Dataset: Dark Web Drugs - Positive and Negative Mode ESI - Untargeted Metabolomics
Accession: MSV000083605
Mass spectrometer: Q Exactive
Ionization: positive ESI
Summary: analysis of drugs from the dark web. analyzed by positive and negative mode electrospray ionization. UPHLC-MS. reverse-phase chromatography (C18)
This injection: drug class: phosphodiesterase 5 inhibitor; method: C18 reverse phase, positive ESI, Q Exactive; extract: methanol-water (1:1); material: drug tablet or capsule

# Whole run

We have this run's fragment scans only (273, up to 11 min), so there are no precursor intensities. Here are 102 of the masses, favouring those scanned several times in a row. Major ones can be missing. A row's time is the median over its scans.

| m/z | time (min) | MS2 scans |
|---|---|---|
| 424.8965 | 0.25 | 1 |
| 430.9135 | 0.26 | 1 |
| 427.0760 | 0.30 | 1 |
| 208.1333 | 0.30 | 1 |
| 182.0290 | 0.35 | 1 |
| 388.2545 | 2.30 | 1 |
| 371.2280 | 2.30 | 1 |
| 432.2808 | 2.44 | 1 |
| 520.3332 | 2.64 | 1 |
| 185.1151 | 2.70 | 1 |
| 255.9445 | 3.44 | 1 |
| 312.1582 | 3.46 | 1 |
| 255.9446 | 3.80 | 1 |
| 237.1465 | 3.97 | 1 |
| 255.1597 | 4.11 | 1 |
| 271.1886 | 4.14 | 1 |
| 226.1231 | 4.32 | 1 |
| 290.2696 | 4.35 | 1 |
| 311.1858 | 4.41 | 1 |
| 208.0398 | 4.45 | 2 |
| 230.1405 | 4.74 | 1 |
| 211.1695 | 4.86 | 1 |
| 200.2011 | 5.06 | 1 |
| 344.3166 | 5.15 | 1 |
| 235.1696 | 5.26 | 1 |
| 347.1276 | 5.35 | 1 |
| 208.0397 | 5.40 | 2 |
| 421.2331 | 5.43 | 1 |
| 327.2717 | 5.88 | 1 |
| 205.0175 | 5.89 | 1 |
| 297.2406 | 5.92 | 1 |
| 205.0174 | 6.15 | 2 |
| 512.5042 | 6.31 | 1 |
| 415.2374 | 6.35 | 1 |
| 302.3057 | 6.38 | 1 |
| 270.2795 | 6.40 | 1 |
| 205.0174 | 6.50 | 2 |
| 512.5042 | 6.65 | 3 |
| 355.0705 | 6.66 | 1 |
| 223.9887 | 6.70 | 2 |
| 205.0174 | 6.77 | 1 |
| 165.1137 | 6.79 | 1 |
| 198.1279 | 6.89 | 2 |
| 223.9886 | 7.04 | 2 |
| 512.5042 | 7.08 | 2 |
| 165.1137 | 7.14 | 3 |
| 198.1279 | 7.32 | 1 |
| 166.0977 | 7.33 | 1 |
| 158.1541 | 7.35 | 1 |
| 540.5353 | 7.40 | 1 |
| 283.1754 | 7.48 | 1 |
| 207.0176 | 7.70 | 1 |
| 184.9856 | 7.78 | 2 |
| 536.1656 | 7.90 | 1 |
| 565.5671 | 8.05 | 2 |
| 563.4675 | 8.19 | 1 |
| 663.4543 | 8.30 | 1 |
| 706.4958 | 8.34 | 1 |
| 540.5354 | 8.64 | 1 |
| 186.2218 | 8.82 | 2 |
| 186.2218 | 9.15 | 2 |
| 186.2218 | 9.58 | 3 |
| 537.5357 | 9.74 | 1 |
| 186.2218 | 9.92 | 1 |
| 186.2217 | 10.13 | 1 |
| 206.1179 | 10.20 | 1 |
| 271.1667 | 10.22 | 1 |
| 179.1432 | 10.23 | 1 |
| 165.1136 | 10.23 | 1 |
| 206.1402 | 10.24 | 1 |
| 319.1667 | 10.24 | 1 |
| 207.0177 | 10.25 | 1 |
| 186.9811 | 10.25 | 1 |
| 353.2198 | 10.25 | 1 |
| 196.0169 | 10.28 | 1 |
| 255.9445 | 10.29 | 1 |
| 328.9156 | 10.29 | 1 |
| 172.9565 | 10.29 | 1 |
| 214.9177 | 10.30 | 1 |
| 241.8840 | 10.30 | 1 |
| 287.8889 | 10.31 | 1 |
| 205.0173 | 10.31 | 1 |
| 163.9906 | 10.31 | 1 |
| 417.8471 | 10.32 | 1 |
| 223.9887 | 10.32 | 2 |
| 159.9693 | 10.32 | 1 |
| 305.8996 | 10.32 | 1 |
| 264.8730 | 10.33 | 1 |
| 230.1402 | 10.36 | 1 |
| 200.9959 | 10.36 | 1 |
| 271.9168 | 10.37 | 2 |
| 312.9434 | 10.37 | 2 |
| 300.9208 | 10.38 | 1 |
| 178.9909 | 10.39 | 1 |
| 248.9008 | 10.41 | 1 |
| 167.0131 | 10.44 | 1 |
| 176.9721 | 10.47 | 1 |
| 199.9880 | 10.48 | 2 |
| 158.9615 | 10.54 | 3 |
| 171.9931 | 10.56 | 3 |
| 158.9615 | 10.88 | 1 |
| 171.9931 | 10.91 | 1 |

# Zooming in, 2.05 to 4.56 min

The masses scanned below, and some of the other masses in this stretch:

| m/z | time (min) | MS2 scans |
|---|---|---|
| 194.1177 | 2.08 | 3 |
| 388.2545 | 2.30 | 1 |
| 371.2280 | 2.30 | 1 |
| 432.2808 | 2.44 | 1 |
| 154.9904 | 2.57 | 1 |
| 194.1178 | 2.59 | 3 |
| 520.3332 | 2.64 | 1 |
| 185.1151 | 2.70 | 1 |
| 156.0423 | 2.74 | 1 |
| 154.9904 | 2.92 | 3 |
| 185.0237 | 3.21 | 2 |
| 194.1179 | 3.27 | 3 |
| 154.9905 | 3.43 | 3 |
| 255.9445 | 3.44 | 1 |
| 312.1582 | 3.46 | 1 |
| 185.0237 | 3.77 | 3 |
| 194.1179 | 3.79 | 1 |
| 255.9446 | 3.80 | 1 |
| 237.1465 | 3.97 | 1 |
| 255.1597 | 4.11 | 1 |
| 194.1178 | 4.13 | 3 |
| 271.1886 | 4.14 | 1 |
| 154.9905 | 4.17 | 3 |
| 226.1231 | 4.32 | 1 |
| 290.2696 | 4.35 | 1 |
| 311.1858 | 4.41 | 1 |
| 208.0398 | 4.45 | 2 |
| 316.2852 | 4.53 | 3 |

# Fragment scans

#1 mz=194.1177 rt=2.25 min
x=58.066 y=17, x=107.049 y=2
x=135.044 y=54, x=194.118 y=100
Mass differences fit C3H9N to 135.044. Fragments: 135.044 C8H7O2+, 58.066 C3H8N+. Tentatively (4-carboxyphenyl)methyl-trimethylazanium, C[N+](C)(C)Cc1ccc(C(=O)O)cc1 (C11H16NO2, [M]+). Estimated probability 0.58.
Ranked candidates for C11H16NO2 [M]+: (4-carboxyphenyl)methyl-trimethylazanium, C[N+](C)(C)Cc1ccc(C(=O)O)cc1 0.58 | (3-carboxyphenyl)methyl-trimethylazanium, C[N+](C)(C)Cc1cccc(C(=O)O)c1 0.06 | other 0.36

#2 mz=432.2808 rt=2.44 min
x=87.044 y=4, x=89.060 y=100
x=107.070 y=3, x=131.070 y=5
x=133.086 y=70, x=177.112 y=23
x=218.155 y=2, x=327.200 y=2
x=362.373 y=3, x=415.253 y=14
Mass differences fit NH3 to 415.253. Fragments: 415.253 C18H39O10+, 177.112 C8H17O4+, 133.086 C6H13O3+, 89.060 C4H9O2+. [M+NH4]+ of C18H38O10, probably Nonaethylene glycol, OCCOCCOCCOCCOCCOCCOCCOCCOCCO. Estimated probability 0.88.
Ranked candidates for C18H38O10 [M+NH4]+: Nonaethylene glycol, OCCOCCOCCOCCOCCOCCOCCOCCOCCO 0.88 | other 0.12

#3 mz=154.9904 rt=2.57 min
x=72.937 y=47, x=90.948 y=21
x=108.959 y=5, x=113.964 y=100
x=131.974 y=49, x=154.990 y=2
Likely inorganic or metal-containing ion. Estimated probability 0.80.

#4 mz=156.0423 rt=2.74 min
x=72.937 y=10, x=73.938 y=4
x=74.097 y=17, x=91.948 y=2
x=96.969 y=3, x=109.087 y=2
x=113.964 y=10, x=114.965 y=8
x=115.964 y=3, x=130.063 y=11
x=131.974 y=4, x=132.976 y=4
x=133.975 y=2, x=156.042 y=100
Mass differences fit C3H9N to 96.969. Formula: undetermined. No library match.

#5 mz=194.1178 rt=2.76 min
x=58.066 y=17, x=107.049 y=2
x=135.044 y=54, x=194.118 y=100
Mass differences fit C3H9N to 135.044. Assigned ions: 135.044 C8H7O2+, 107.049 C7H7O+, 58.066 C3H8N+. Tentatively (4-carboxyphenyl)methyl-trimethylazanium, C[N+](C)(C)Cc1ccc(C(=O)O)cc1 (C11H16NO2, [M]+). Estimated probability 0.58.
Ranked candidates for C11H16NO2 [M]+: (4-carboxyphenyl)methyl-trimethylazanium, C[N+](C)(C)Cc1ccc(C(=O)O)cc1 0.58 | (3-carboxyphenyl)methyl-trimethylazanium, C[N+](C)(C)Cc1cccc(C(=O)O)c1 0.06 | other 0.36

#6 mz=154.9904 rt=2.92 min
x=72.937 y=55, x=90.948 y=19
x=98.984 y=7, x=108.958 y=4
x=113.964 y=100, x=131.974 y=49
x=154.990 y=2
Likely inorganic or metal-containing ion. Estimated probability 0.80.

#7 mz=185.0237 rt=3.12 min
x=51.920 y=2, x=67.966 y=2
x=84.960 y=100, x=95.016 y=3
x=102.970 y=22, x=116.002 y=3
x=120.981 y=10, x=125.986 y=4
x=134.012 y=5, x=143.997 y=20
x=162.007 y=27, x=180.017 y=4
Reads as calcium adduct ion (CaC5H9N2O3+). Estimated probability 0.93.

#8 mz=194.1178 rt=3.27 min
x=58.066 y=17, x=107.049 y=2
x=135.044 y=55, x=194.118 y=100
Mass differences fit C3H9N to 135.044. Fragments: 135.044 C8H7O2+, 58.066 C3H8N+. Tentatively (4-carboxyphenyl)methyl-trimethylazanium, C[N+](C)(C)Cc1ccc(C(=O)O)cc1 (C11H16NO2, [M]+). Estimated probability 0.58.
Ranked candidates for C11H16NO2 [M]+: (4-carboxyphenyl)methyl-trimethylazanium, C[N+](C)(C)Cc1ccc(C(=O)O)cc1 0.58 | (3-carboxyphenyl)methyl-trimethylazanium, C[N+](C)(C)Cc1cccc(C(=O)O)c1 0.06 | other 0.36

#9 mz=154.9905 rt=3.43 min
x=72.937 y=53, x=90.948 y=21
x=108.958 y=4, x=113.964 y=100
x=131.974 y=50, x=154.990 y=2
Likely inorganic or metal-containing ion. Estimated probability 0.80.

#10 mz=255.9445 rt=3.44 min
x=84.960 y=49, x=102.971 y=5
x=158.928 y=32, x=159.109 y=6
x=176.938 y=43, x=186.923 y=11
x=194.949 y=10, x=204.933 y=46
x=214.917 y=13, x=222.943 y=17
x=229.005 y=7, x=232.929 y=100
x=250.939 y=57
Likely inorganic or metal-containing ion. Estimated probability 0.80.

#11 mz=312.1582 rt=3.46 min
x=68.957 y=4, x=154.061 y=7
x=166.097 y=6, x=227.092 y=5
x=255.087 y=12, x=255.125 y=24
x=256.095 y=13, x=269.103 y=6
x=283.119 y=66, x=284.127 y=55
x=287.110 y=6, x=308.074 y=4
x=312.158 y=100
Mass differences fit C2H4 to 284.127, C4H8 to 256.095. Formula: undetermined. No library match.

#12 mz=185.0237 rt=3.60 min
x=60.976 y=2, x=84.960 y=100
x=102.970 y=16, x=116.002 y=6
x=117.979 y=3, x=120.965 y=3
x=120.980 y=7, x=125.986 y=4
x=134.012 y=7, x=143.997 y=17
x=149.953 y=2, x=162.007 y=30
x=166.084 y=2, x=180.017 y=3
Reads as calcium adduct ion (CaC5H9N2O3+). Estimated probability 0.93.

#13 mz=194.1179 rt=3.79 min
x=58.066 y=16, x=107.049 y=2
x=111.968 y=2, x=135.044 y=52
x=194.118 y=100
Mass differences fit C3H9N to 135.044. Tentatively (4-carboxyphenyl)methyl-trimethylazanium, C[N+](C)(C)Cc1ccc(C(=O)O)cc1 (C11H16NO2, [M]+). Estimated probability 0.58.
Ranked candidates for C11H16NO2 [M]+: (4-carboxyphenyl)methyl-trimethylazanium, C[N+](C)(C)Cc1ccc(C(=O)O)cc1 0.58 | (3-carboxyphenyl)methyl-trimethylazanium, C[N+](C)(C)Cc1cccc(C(=O)O)c1 0.06 | other 0.36

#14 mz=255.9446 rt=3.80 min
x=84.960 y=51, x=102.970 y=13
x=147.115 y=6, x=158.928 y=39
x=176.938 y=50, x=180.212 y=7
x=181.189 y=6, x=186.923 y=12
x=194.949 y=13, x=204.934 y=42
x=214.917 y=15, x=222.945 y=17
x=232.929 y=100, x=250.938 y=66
Likely inorganic or metal-containing ion. Estimated probability 0.80.

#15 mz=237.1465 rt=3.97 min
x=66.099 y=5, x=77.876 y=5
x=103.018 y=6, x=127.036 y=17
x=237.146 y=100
Best ion formula, uncertain: C12H22NaO3+. Estimated probability 0.83.

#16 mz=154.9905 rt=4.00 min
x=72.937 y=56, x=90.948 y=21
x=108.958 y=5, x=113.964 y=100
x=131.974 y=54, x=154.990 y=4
Likely inorganic or metal-containing ion. Estimated probability 0.80.

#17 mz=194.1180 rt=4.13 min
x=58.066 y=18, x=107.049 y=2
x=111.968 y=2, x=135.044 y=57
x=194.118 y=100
Mass differences fit C3H9N to 135.044. Tentatively (4-carboxyphenyl)methyl-trimethylazanium, C[N+](C)(C)Cc1ccc(C(=O)O)cc1 (C11H16NO2, [M]+). Estimated probability 0.58.
Ranked candidates for C11H16NO2 [M]+: (4-carboxyphenyl)methyl-trimethylazanium, C[N+](C)(C)Cc1ccc(C(=O)O)cc1 0.58 | (3-carboxyphenyl)methyl-trimethylazanium, C[N+](C)(C)Cc1cccc(C(=O)O)c1 0.06 | other 0.36

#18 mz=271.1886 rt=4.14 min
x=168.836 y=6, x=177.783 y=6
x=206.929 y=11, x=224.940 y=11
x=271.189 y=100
Likely inorganic or metal-containing ion. A better scan would help confirm this. Estimated probability 0.78.

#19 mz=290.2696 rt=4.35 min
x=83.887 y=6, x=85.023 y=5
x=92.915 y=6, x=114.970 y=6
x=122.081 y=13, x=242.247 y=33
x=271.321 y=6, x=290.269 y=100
Peaks explained: 242.247 C15H32NO+, 122.081 C4H12NO3+. Ion C16H36NO3+, likely [M+H]+ of C16H35NO3; structure open. Estimated probability 0.74.
Ranked candidates for C16H32O3 [M+NH4]+: 16-hydroxypalmitic acid, O=C(O)CCCCCCCCCCCCCCCO 0.16 | other 0.84

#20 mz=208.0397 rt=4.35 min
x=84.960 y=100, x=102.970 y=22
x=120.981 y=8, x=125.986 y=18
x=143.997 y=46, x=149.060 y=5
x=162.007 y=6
Reads as calcium adduct ion (CaC7H10N3O2+). Estimated probability 0.80.

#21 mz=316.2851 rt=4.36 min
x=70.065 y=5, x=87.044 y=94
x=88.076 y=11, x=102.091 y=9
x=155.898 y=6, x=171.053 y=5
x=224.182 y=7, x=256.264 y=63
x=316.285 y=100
Mass differences fit C2H4O2 to 256.264. Ion C18H38NO3+, likely [M+H]+ of C18H37NO3; structure open. Estimated probability 0.81.
Ranked candidates for C18H37NO3 [M+H]+: 2-[dodecyl(2-hydroxyethyl)amino]ethyl acetate, CCCCCCCCCCCCN(CCO)CCOC(C)=O 0.52 | other 0.48

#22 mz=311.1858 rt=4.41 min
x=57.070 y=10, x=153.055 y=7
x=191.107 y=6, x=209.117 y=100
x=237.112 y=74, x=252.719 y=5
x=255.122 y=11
Mass differences fit C4H8 to 255.122. Ion C17H27O5+, likely [M+H]+ of C17H26O5; structure open. Estimated probability 0.83.

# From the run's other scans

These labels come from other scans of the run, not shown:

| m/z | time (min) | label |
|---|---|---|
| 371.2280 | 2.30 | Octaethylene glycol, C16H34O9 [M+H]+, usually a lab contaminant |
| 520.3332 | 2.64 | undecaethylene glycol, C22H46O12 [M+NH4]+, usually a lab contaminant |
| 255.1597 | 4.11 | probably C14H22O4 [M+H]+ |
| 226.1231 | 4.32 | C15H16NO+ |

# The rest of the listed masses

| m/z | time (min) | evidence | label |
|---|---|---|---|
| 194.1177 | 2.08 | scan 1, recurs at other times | tentatively (4-carboxyphenyl)methyl-trimethylazanium, C11H16NO2 [M]+, usually a lab contaminant (perhaps background, or a peak's tail) |
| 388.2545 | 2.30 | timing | probably [M+NH4]+ of the molecule that gives 371.2280 (Octaethylene glycol), usually a lab contaminant |
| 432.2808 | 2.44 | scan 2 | likely Nonaethylene glycol, C18H38O10 [M+NH4]+, usually a lab contaminant |
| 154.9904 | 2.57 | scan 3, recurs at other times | probably an inorganic or metal-containing ion (perhaps background, or a peak's tail) |
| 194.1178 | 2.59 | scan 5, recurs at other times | tentatively (4-carboxyphenyl)methyl-trimethylazanium, C11H16NO2 [M]+, usually a lab contaminant (perhaps background, or a peak's tail) |
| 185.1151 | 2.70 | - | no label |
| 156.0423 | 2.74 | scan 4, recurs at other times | no label (perhaps background, or a peak's tail) |
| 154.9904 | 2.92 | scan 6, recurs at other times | probably an inorganic or metal-containing ion (perhaps background, or a peak's tail) |
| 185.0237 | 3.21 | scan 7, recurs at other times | probably a calcium adduct ion (perhaps background, or a peak's tail) |
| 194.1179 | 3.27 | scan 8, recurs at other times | tentatively (4-carboxyphenyl)methyl-trimethylazanium, C11H16NO2 [M]+, usually a lab contaminant (perhaps background, or a peak's tail) |
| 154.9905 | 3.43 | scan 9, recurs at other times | probably an inorganic or metal-containing ion (perhaps background, or a peak's tail) |
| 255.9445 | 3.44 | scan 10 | probably an inorganic or metal-containing ion |
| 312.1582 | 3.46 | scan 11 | no label |
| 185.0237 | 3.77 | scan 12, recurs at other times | probably a calcium adduct ion (perhaps background, or a peak's tail) |
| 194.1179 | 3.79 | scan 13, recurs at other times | tentatively (4-carboxyphenyl)methyl-trimethylazanium, C11H16NO2 [M]+, usually a lab contaminant (perhaps background, or a peak's tail) |
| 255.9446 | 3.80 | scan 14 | probably an inorganic or metal-containing ion |
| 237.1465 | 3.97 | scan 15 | tentatively C12H22NaO3+ |
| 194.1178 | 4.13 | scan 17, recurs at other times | tentatively (4-carboxyphenyl)methyl-trimethylazanium, C11H16NO2 [M]+, usually a lab contaminant (perhaps background, or a peak's tail) |
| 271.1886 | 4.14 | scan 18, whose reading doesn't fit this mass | no label |
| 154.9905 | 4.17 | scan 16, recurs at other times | probably an inorganic or metal-containing ion (perhaps background, or a peak's tail) |
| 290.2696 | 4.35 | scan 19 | probably C16H35NO3 [M+H]+ |
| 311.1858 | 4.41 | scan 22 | probably C17H26O5 [M+H]+ |
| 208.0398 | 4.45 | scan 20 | probably a calcium adduct ion |
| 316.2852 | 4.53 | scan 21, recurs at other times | probably C18H37NO3 [M+H]+ (perhaps background, or a peak's tail) |

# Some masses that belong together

- At 2.30 min, 2 masses probably come from one molecule, Octaethylene glycol (C16H34O9), usually a lab contaminant: 371.2280 [M+H]+ and 388.2545 [M+NH4]+.